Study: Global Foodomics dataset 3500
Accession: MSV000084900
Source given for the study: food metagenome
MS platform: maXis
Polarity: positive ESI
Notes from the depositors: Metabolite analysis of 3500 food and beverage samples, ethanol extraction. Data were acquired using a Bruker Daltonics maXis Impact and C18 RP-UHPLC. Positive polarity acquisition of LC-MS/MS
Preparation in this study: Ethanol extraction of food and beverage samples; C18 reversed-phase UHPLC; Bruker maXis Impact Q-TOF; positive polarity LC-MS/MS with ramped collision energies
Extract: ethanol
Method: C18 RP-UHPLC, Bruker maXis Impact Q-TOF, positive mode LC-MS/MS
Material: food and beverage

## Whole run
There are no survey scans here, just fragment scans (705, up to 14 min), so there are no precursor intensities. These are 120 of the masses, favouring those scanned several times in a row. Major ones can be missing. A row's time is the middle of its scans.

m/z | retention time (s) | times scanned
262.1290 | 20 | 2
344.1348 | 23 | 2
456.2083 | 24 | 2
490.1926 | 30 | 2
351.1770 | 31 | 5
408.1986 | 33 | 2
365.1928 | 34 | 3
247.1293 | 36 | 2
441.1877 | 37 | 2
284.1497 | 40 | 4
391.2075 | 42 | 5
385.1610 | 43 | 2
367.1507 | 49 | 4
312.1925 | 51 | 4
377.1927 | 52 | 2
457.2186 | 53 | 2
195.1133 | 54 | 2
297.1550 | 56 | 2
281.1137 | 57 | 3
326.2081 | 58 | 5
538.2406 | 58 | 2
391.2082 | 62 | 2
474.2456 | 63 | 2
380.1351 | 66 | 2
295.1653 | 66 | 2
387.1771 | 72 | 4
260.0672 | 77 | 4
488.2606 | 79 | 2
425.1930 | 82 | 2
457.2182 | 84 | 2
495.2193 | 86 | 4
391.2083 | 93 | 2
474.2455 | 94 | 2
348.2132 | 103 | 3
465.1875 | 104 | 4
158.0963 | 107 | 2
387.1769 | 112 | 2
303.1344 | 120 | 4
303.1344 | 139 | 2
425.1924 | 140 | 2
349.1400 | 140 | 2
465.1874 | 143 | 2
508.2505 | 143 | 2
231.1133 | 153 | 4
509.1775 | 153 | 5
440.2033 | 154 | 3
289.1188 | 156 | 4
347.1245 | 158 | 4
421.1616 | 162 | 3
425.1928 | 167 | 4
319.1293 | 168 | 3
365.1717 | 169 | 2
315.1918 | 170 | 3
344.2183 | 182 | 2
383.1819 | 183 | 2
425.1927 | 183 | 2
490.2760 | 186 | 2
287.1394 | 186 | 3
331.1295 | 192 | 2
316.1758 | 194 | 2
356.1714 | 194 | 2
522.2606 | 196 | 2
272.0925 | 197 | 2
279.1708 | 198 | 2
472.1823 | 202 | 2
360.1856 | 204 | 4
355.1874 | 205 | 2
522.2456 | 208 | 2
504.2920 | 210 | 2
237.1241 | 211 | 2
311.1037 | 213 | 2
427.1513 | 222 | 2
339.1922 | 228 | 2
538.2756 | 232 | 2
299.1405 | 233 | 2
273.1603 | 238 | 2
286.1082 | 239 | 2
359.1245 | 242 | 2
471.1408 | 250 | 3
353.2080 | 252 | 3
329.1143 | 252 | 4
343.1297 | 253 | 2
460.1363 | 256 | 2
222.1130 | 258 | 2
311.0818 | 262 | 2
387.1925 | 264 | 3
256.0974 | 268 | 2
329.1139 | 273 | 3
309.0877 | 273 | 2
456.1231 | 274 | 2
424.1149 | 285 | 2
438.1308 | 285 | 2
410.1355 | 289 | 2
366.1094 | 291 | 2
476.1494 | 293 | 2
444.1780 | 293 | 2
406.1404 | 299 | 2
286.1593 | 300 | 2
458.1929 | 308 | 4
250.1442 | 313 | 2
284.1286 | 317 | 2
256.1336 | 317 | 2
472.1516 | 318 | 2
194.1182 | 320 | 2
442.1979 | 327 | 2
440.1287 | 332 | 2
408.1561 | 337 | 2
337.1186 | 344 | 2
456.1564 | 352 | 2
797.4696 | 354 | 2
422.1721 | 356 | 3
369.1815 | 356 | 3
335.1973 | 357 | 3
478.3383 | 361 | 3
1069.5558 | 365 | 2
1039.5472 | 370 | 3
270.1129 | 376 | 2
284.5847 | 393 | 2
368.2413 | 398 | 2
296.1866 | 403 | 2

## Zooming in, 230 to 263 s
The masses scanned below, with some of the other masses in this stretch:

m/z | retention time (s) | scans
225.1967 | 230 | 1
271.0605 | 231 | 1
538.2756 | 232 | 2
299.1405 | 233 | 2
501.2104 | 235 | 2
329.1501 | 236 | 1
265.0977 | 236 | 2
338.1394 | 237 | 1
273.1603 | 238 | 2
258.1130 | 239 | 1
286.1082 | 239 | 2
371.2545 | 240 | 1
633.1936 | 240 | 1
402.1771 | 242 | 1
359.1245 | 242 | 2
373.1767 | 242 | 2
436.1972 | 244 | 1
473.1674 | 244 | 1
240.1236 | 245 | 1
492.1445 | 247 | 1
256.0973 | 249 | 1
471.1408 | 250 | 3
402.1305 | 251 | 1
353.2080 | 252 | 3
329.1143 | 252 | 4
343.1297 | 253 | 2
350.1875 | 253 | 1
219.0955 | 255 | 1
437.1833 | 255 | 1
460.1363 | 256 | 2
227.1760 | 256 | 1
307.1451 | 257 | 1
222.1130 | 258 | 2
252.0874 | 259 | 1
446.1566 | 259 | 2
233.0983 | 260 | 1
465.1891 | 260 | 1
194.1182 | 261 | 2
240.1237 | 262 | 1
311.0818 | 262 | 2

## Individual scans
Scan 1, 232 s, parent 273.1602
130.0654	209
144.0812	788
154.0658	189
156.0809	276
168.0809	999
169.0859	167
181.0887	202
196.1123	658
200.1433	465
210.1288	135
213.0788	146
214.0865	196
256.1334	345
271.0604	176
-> Likely formula C16H20N2O2 ([M+H]+, ion C16H21N2O2+). Confidence 0.99.
Structure candidates for C16H20N2O2 [M+H]+, most likely first: 0.25 CC(C)CC1NC(C(=O)O)Cc2c1[nH]c1ccccc21; 0.06 CCCCC1NC(C(=O)O)Cc2c1[nH]c1ccccc21; 0.04 CC(C)=CCc1[nH]c2ccccc2c1CC(N)C(=O)O; 0.65 other
Peak assignments: 130.0654: C9H8N+; 144.0812: C10H10N+; 154.0658: C11H8N+; 156.0809: C11H10N+; 168.0809: C12H10N+; 181.0887: C13H11N+•; 196.1123: C14H14N+ loss of C2H7NO2; 200.1433: C14H18N+ loss of C2H3NO2; 210.1288: C15H16N+ loss of CH5NO2; 213.0788: C13H11NO2+•; 214.0865: C13H12NO2+ loss of C3H9N; 256.1334: C16H18NO2+ loss of NH3

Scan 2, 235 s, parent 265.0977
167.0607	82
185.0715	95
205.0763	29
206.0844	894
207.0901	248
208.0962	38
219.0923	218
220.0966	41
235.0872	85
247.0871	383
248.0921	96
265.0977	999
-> Ion formula C16H13N2O2+; adduct and structure open. Confidence 1.00.
Peak assignments: 167.0607: C11H7N2+ loss of C5H6O2; 185.0715: C11H9N2O+ loss of C5H4O; 206.0844: C14H10N2+•; 219.0923: C15H11N2+ loss of CH2O2; 235.0872: C15H11N2O+ loss of CH2O; 247.0871: C16H11N2O+ loss of H2O; 265.0977: C16H13N2O2+ precursor

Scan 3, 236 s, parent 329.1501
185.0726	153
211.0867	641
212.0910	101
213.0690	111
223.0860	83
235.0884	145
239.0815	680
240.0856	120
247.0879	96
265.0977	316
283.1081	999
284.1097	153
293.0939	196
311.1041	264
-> Likely formula C18H20N2O4 ([M+H]+, ion C18H21N2O4+). Confidence 0.92. Likely class: Harmala alkaloids. A better scan would help confirm this.
Peak assignments: 211.0867: C13H11N2O+; 239.0815: C14H11N2O2+ loss of C4H10O2; 247.0879: C16H11N2O+; 265.0977: C16H13N2O2+; 283.1081: C16H15N2O3+ loss of C2H6O

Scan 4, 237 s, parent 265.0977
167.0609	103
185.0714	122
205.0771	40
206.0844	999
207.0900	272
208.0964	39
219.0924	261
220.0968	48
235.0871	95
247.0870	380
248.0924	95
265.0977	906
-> Ion formula C16H13N2O2+; adduct and structure open. Confidence 1.00.
Peak assignments: 167.0609: C11H7N2+ loss of C5H6O2; 185.0714: C11H9N2O+ loss of C5H4O; 206.0844: C14H10N2+•; 219.0924: C15H11N2+ loss of CH2O2; 235.0871: C15H11N2O+ loss of CH2O; 247.0870: C16H11N2O+ loss of H2O; 265.0977: C16H13N2O2+ precursor

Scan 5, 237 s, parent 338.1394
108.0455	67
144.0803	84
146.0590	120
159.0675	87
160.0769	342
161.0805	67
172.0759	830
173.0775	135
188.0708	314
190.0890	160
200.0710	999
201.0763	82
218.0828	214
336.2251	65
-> Ion formula C20H20NO4+; adduct and structure open. Confidence 0.96.
Peak assignments: 108.0455: C6H6NO+; 144.0803: C10H10N+; 160.0769: C10H10NO+; 172.0759: C11H10NO+; 188.0708: C11H10NO2+; 200.0710: C12H10NO2+; 218.0828: C12H12NO3+

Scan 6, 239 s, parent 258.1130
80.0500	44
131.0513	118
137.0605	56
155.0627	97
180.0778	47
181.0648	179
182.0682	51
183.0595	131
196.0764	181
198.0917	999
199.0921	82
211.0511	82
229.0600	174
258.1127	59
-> Ion formula probably C15H16NO3+. Another ion of the same compound would help confirm this. Confidence 0.78.
Peak assignments: 137.0605: C8H9O2+; 181.0648: C13H9O+ loss of C2H7NO2; 196.0764: C13H10NO+ loss of C2H6O2; 198.0917: C13H12NO+ loss of C2H4O2; 258.1127: C15H16NO3+ precursor

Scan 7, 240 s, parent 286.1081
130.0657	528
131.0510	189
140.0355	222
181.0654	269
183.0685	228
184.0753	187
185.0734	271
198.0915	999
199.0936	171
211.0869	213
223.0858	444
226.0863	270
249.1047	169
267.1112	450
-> Ion formula C16H16NO4+; adduct and structure open. Confidence 0.96.
Peak assignments: 130.0657: C9H8N+; 140.0355: C6H6NO3+; 181.0654: C13H9O+; 183.0685: C12H9NO+•; 184.0753: C12H10NO+; 198.0915: C13H12NO+ loss of C3H4O3; 226.0863: C14H12NO2+ loss of C2H4O2

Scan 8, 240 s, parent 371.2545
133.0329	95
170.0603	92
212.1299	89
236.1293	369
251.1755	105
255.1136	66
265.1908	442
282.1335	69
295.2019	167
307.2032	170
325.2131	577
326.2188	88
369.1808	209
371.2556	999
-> Mass differences fit C2H6O to 325.2131.

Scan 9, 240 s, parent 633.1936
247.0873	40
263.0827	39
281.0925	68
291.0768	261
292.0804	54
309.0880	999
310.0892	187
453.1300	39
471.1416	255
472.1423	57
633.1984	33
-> Mass differences fit C6H10O5 to 471.1416, C12H20O10 to 309.0880.

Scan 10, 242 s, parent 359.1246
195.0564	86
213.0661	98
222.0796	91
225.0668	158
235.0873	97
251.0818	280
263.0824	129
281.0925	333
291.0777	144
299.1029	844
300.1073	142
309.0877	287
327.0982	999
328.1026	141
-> Likely formula C18H18N2O6 ([M+H]+, ion C18H19N2O6+). Confidence 0.97.
Peak assignments: 195.0564: C12H7N2O+; 213.0661: C12H9N2O2+; 225.0668: C13H9N2O2+; 235.0873: C15H11N2O+; 251.0818: C15H11N2O2+; 263.0824: C16H11N2O2+; 281.0925: C16H13N2O3+ loss of C2H6O3; 291.0777: C17H11N2O3+; 299.1029: C16H15N2O4+ loss of C2H4O2; 309.0877: C17H13N2O4+; 327.0982: C17H15N2O5+ loss of CH4O

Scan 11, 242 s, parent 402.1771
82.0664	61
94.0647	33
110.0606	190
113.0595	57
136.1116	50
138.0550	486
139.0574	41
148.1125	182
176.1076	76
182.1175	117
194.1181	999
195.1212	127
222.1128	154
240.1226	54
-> Likely formula C18H27NO9 ([M+H]+, ion C18H28NO9+). Confidence 0.99.
Peak assignments: 110.0606: C6H8NO+; 113.0595: C6H9O2+; 136.1116: C9H14N+; 138.0550: C7H8NO2+; 148.1125: C10H14N+; 176.1076: C11H14NO+; 182.1175: C10H16NO2+; 194.1181: C11H16NO2+; 222.1128: C12H16NO3+

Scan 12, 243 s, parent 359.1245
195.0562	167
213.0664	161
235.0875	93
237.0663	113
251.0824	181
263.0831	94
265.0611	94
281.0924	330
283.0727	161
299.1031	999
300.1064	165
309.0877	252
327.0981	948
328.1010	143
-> Likely formula C18H18N2O6 ([M+H]+, ion C18H19N2O6+). Confidence 0.97.
Peak assignments: 195.0562: C12H7N2O+; 213.0664: C12H9N2O2+; 235.0875: C15H11N2O+; 237.0663: C14H9N2O2+; 251.0824: C15H11N2O2+; 263.0831: C16H11N2O2+; 265.0611: C15H9N2O3+; 281.0924: C16H13N2O3+ loss of C2H6O3; 283.0727: C15H11N2O4+ loss of C3H8O2; 299.1031: C16H15N2O4+ loss of C2H4O2; 309.0877: C17H13N2O4+; 327.0981: C17H15N2O5+ loss of CH4O

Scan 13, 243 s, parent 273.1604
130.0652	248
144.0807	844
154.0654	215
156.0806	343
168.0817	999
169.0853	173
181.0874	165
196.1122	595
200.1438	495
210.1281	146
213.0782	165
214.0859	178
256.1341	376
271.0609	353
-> Likely formula C16H20N2O2 ([M+H]+, ion C16H21N2O2+). Confidence 0.99.
Structure candidates for C16H20N2O2 [M+H]+, most likely first: 0.25 CC(C)CC1NC(C(=O)O)Cc2c1[nH]c1ccccc21; 0.06 CCCCC1NC(C(=O)O)Cc2c1[nH]c1ccccc21; 0.04 CC(C)=CCc1[nH]c2ccccc2c1CC(N)C(=O)O; 0.65 other
Peak assignments: 130.0652: C9H8N+; 144.0807: C10H10N+; 154.0654: C11H8N+; 156.0806: C11H10N+; 168.0817: C12H10N+; 196.1122: C14H14N+ loss of C2H7NO2; 200.1438: C14H18N+ loss of C2H3NO2; 210.1281: C15H16N+ loss of CH5NO2; 213.0782: C13H11NO2+•; 214.0859: C13H12NO2+ loss of C3H9N; 256.1341: C16H18NO2+ loss of NH3

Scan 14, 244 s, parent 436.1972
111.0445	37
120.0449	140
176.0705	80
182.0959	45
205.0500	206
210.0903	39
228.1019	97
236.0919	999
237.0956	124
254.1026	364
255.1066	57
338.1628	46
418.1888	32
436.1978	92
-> Ion formula probably C22H30NO8+. Another ion of the same compound would help confirm this. Confidence 0.63.
Peak assignments: 176.0705: C10H10NO2+; 205.0500: C11H9O4+; 228.1019: C14H14NO2+; 236.0919: C12H14NO4+; 254.1026: C12H16NO5+; 436.1978: C22H30NO8+ precursor

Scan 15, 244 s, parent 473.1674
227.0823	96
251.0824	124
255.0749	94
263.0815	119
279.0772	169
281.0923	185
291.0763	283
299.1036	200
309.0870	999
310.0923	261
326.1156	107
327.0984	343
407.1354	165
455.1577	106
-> Likely formula C22H24N4O8 ([M+H]+, ion C22H25N4O8+). Confidence 0.94.
Peak assignments: 227.0823: C13H11N2O2+; 251.0824: C15H11N2O2+; 263.0815: C16H11N2O2+; 279.0772: C16H11N2O3+; 281.0923: C16H13N2O3+; 291.0763: C17H11N2O3+; 299.1036: C16H15N2O4+; 309.0870: C17H13N2O4+; 326.1156: C19H18O5+•; 327.0984: C17H15N2O5+; 407.1354: C21H19N4O5+; 455.1577: C22H23N4O7+ loss of H2O

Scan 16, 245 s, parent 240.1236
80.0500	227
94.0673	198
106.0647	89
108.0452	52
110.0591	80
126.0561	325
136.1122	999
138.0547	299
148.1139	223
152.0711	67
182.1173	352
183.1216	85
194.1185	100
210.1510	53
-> Likely formula C12H17NO4 ([M+H]+, ion C12H18NO4+). Confidence 0.93. Likely class: Carboxylic acids and derivatives.
Structure candidates for C12H17NO4 [M+H]+, most likely first: 0.11 2-[2-(2-hydroxyacetyl)pyrrol-1-yl]-3-methylpentanoic acid, CCC(C)C(C(=O)O)n1cccc1C(=O)CO; 0.89 other
Peak assignments: 80.0500: C5H6N+; 106.0647: C7H8N+; 108.0452: C6H6NO+; 126.0561: C6H8NO2+; 136.1122: C9H14N+; 138.0547: C7H8NO2+; 152.0711: C8H10NO2+ loss of C4H8O2; 182.1173: C10H16NO2+ loss of C2H2O2; 194.1185: C11H16NO2+ loss of CH2O2

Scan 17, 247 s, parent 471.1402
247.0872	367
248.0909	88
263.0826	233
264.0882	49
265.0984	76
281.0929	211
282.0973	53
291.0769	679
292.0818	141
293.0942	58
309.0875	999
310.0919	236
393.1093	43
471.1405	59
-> Likely formula C23H22N2O9 ([M+H]+, ion C23H23N2O9+). Confidence 0.72.
Peak assignments: 247.0872: C16H11N2O+; 263.0826: C16H11N2O2+; 265.0984: C16H13N2O2+; 281.0929: C16H13N2O3+; 291.0769: C17H11N2O3+; 309.0875: C17H13N2O4+; 393.1093: C21H17N2O6+ loss of C2H6O3; 471.1405: C23H23N2O9+ precursor

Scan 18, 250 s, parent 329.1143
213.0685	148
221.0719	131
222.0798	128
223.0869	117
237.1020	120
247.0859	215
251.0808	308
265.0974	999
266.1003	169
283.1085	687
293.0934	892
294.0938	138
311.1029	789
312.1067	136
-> Likely formula C17H16N2O5 ([M+H]+, ion C17H17N2O5+). Confidence 0.99. Likely class: Harmala alkaloids.
Structure candidates for C17H16N2O5 [M+H]+, most likely first: 0.17 O=C(O)c1cc2c([nH]c3ccccc32)c(C(=O)CCC(O)CO)n1 (in silico); 0.83 other
Peak assignments: 221.0719: C14H9N2O+; 222.0798: C14H10N2O+•; 223.0869: C14H11N2O+; 237.1020: C15H13N2O+ loss of C2H4O4; 265.0974: C16H13N2O2+ loss of CH2O2 + H2O; 283.1085: C16H15N2O3+ loss of CH2O2; 293.0934: C17H13N2O3+ loss of 2 H2O; 311.1029: C17H15N2O4+ loss of H2O

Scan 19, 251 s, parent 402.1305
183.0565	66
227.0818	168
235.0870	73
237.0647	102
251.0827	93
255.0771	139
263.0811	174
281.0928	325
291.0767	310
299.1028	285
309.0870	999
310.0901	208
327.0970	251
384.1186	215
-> Likely formula C19H19N3O7 ([M+H]+, ion C19H20N3O7+). Confidence 0.93.
Peak assignments: 183.0565: C11H7N2O+; 227.0818: C13H11N2O2+; 235.0870: C15H11N2O+; 237.0647: C11H11NO5+•; 251.0827: C15H11N2O2+; 255.0771: C14H11N2O3+; 281.0928: C16H13N2O3+; 291.0767: C17H11N2O3+; 299.1028: C16H15N2O4+; 309.0870: C17H13N2O4+ loss of C2H7NO3

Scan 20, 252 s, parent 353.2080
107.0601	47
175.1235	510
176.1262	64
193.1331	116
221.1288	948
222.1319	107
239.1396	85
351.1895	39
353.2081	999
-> Likely formula C18H28N2O5 ([M+H]+, ion C18H29N2O5+). Confidence 0.72.
Peak assignments: 107.0601: C6H7N2+; 175.1235: C11H15N2+; 193.1331: C11H17N2O+; 221.1288: C12H17N2O2+; 239.1396: C12H19N2O3+; 353.2081: C18H29N2O5+ precursor

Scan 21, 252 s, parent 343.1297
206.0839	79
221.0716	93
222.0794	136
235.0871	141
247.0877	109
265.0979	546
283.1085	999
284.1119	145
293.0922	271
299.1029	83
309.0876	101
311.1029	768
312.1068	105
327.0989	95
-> Likely formula C18H18N2O5 ([M+H]+, ion C18H19N2O5+). Confidence 0.92.
Peak assignments: 221.0716: C14H9N2O+; 222.0794: C14H10N2O+•; 235.0871: C15H11N2O+; 247.0877: C16H11N2O+; 265.0979: C16H13N2O2+ loss of C2H6O3; 283.1085: C16H15N2O3+ loss of C2H4O2; 293.0922: C17H13N2O3+; 299.1029: C16H15N2O4+ loss of C2H4O; 309.0876: C17H13N2O4+; 311.1029: C17H15N2O4+ loss of CH4O; 327.0989: C17H15N2O5+ loss of CH4

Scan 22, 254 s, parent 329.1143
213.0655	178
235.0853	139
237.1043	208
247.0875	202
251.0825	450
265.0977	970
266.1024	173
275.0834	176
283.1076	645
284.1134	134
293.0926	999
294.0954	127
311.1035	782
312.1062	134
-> Likely formula C17H16N2O5 ([M+H]+, ion C17H17N2O5+). Confidence 0.99. Likely class: Harmala alkaloids.
Structure candidates for C17H16N2O5 [M+H]+, most likely first: 0.17 O=C(O)c1cc2c([nH]c3ccccc32)c(C(=O)CCC(O)CO)n1 (in silico); 0.83 other
Peak assignments: 213.0655: C12H9N2O2+; 235.0853: C12H13NO4+•; 247.0875: C16H11N2O+; 251.0825: C15H11N2O2+ loss of C2H6O3; 265.0977: C16H13N2O2+ loss of CH2O2 + H2O; 283.1076: C16H15N2O3+ loss of CH2O2; 293.0926: C17H13N2O3+ loss of 2 H2O; 311.1035: C17H15N2O4+ loss of H2O

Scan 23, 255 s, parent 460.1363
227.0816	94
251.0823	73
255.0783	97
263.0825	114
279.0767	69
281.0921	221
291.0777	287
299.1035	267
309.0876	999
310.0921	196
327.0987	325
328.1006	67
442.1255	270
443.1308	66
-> Likely formula C21H21N3O9 ([M+H]+, ion C21H22N3O9+). Confidence 0.92. Likely class: Carboxylic acids and derivatives.
Peak assignments: 227.0816: C13H11N2O2+; 251.0823: C15H11N2O2+; 263.0825: C16H11N2O2+; 279.0767: C16H11N2O3+; 281.0921: C16H13N2O3+; 291.0777: C17H11N2O3+; 299.1035: C16H15N2O4+; 309.0876: C17H13N2O4+; 327.0987: C17H15N2O5+; 442.1255: C21H20N3O8+ loss of H2O

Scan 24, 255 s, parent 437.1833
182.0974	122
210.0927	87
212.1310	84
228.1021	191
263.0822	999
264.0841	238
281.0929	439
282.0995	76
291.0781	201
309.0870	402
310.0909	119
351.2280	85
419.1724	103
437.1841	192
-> Ion formula C23H25N4O5+; adduct and structure open. Confidence 0.92.
Structure candidates for C23H24N4O5 [M+H]+, most likely first: 0.07 NCCCCC(NC(=O)CN1C(=O)c2ccccc2N2C(=O)c3ccccc3C12)C(=O)O (in silico); 0.05 NCCCCC(NC(=O)c1cc2c([nH]c3ccccc32)c(-c2ccc(CO)o2)n1)C(=O)O (in silico); 0.88 other
Peak assignments: 182.0974: C13H12N+; 210.0927: C14H12NO+; 228.1021: C14H14NO2+; 263.0822: C16H11N2O2+; 281.0929: C16H13N2O3+; 291.0781: C17H11N2O3+; 309.0870: C17H13N2O4+; 419.1724: C23H23N4O4+ loss of H2O; 437.1841: C23H25N4O5+ precursor

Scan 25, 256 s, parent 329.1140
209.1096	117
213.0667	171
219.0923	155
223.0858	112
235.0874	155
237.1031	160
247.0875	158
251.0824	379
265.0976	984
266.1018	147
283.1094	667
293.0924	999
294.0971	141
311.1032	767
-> Likely formula C17H16N2O5 ([M+H]+, ion C17H17N2O5+). Confidence 0.99. Likely class: Harmala alkaloids.
Structure candidates for C17H16N2O5 [M+H]+, most likely first: 0.17 O=C(O)c1cc2c([nH]c3ccccc32)c(C(=O)CCC(O)CO)n1 (in silico); 0.83 other
Peak assignments: 213.0667: C12H9N2O2+; 219.0923: C15H11N2+; 235.0874: C15H11N2O+ loss of C2H6O4; 237.1031: C15H13N2O+ loss of C2H4O4; 247.0875: C16H11N2O+; 251.0824: C15H11N2O2+ loss of C2H6O3; 265.0976: C16H13N2O2+ loss of CH2O2 + H2O; 283.1094: C16H15N2O3+ loss of CH2O2; 293.0924: C17H13N2O3+ loss of 2 H2O; 311.1032: C17H15N2O4+ loss of H2O

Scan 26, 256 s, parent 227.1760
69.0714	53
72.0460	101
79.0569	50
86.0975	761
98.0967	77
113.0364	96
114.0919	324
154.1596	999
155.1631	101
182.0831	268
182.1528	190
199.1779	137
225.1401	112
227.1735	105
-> Ion formula probably C12H23N2O2+. The call may need more than this one scan. Confidence 0.75.
Structure candidates for C12H22N2O2 [M+H]+, most likely first: 0.32 Cyclo(L-leucyl-leucyl), CC(C)CC1NC(=O)C(CC(C)C)NC1=O; 0.03 Cyclo-(Leu-Ile), CCC(C)C1N=C(O)C(CC(C)C)N=C1O; 0.65 other
Peak assignments: 86.0975: C5H12N+; 98.0967: C6H12N+; 114.0919: C6H12NO+; 154.1596: C10H20N+ loss of C2H3NO2; 227.1735: C12H23N2O2+ precursor

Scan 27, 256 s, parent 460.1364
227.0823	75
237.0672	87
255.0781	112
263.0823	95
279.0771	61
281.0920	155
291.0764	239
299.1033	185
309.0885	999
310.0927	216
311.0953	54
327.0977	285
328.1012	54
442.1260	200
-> Likely formula C21H21N3O9 ([M+H]+, ion C21H22N3O9+). Confidence 0.92. Likely class: Carboxylic acids and derivatives.
Peak assignments: 227.0823: C13H11N2O2+; 237.0672: C14H9N2O2+; 263.0823: C16H11N2O2+; 279.0771: C16H11N2O3+; 281.0920: C16H13N2O3+; 291.0764: C17H11N2O3+; 299.1033: C16H15N2O4+; 309.0885: C17H13N2O4+; 327.0977: C17H15N2O5+; 442.1260: C21H20N3O8+ loss of H2O

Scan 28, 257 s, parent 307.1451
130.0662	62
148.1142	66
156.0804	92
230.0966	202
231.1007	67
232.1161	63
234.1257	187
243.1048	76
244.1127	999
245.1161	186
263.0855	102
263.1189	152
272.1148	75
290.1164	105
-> Ion formula probably C19H19N2O2+. A better scan would help confirm this. Confidence 0.76.
Peak assignments: 130.0662: C9H8N+; 156.0804: C11H10N+; 230.0966: C17H12N+ loss of C2H7NO2; 244.1127: C18H14N+ loss of CH5NO2; 263.1189: C17H15N2O+ loss of C2H4O

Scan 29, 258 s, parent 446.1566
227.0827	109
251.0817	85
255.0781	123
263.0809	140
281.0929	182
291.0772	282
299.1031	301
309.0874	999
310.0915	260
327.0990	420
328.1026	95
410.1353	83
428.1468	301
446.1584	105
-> Likely formula C21H23N3O8 ([M+H]+, ion C21H24N3O8+). Confidence 0.97. Likely class: Harmala alkaloids.
Structure candidates for C21H23N3O8 [M+H]+, most likely first: 0.12 CC(O)C(NC(=O)c1cc2c([nH]c3ccccc32)c(C(=O)CC(O)C(O)CO)n1)C(=O)O (in silico); 0.88 other
Peak assignments: 227.0827: C13H11N2O2+; 251.0817: C15H11N2O2+; 255.0781: C14H11N2O3+; 281.0929: C16H13N2O3+; 299.1031: C16H15N2O4+; 309.0874: C17H13N2O4+; 327.0990: C17H15N2O5+; 410.1353: C21H20N3O6+ loss of 2 H2O; 428.1468: C21H22N3O7+ loss of H2O; 446.1584: C21H24N3O8+ precursor

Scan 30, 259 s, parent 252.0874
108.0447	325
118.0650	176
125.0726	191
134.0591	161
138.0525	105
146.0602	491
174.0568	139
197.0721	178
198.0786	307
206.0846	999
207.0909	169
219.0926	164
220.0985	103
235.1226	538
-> Ion formula C12H14NO5+; adduct and structure open.

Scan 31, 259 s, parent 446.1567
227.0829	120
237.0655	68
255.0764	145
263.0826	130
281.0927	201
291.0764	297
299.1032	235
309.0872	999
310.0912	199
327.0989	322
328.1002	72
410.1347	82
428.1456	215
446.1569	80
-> Likely formula C21H23N3O8 ([M+H]+, ion C21H24N3O8+). Confidence 0.97. Likely class: Harmala alkaloids.
Structure candidates for C21H23N3O8 [M+H]+, most likely first: 0.12 CC(O)C(NC(=O)c1cc2c([nH]c3ccccc32)c(C(=O)CC(O)C(O)CO)n1)C(=O)O (in silico); 0.88 other
Peak assignments: 227.0829: C13H11N2O2+; 255.0764: C14H11N2O3+; 263.0826: C16H11N2O2+; 281.0927: C16H13N2O3+; 299.1032: C16H15N2O4+; 309.0872: C17H13N2O4+; 327.0989: C17H15N2O5+; 410.1347: C21H20N3O6+ loss of 2 H2O; 428.1456: C21H22N3O7+ loss of H2O; 446.1569: C21H24N3O8+ precursor

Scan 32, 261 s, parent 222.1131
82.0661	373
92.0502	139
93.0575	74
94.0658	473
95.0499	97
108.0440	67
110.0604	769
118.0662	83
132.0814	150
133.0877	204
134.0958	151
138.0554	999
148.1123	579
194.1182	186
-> Likely formula C12H15NO3 ([M+H]+, ion C12H16NO3+). Confidence 0.95.
Peak assignments: 82.0661: C5H8N+; 92.0502: C6H6N+; 94.0658: C6H8N+; 95.0499: C6H7O+; 108.0440: C6H6NO+; 110.0604: C6H8NO+; 118.0662: C8H8N+; 132.0814: C9H10N+ loss of C3H6O3; 134.0958: C9H12N+ loss of C3H4O3; 138.0554: C7H8NO2+ loss of C5H8O; 148.1123: C10H14N+ loss of C2H2O3; 194.1182: C11H16NO2+ loss of CO

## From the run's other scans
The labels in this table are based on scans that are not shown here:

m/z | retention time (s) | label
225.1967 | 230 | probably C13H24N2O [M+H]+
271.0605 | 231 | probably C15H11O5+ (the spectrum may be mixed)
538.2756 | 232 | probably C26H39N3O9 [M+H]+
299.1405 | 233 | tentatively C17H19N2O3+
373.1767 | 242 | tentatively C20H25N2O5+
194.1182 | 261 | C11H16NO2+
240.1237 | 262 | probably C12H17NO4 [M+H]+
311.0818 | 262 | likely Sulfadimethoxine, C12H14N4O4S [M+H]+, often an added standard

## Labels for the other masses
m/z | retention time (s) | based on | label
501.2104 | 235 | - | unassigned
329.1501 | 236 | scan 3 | probably C18H20N2O4 [M+H]+
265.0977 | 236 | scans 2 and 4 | C16H13N2O2+
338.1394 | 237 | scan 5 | C20H20NO4+
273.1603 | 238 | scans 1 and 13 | probably C16H20N2O2 [M+H]+
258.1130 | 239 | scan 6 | tentatively C15H16NO3+
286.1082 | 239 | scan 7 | C16H16NO4+
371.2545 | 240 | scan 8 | unassigned
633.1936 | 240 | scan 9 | unassigned
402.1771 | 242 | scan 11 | probably C18H27NO9 [M+H]+
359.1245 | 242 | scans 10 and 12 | probably C18H18N2O6 [M+H]+
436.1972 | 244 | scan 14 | tentatively C22H30NO8+
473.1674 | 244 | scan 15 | probably C22H24N4O8 [M+H]+
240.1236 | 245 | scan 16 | probably C12H17NO4 [M+H]+
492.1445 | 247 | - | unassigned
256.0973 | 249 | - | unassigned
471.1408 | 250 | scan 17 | probably C23H22N2O9 [M+H]+
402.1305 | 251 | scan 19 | probably C19H19N3O7 [M+H]+
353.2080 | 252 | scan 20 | probably C18H28N2O5 [M+H]+
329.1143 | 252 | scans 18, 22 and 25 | probably C17H16N2O5 [M+H]+
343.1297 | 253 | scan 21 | probably C18H18N2O5 [M+H]+
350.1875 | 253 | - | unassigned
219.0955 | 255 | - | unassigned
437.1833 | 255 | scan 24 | C23H25N4O5+
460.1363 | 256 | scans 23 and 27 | probably C21H21N3O9 [M+H]+
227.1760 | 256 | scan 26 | tentatively C12H23N2O2+
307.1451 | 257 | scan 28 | tentatively C19H19N2O2+
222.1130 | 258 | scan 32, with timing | probably [M+H-H2O]+ of the molecule that gives 240.1237 (C12H17NO4)
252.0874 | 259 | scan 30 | probably C12H14NO5+
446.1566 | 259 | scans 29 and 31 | probably C21H23N3O8 [M+H]+
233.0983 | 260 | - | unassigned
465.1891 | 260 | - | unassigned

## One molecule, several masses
- At 262 s, 2 masses probably come from one molecule, C12H17NO4: 240.1237 [M+H]+ and 222.1130 [M+H-H2O]+.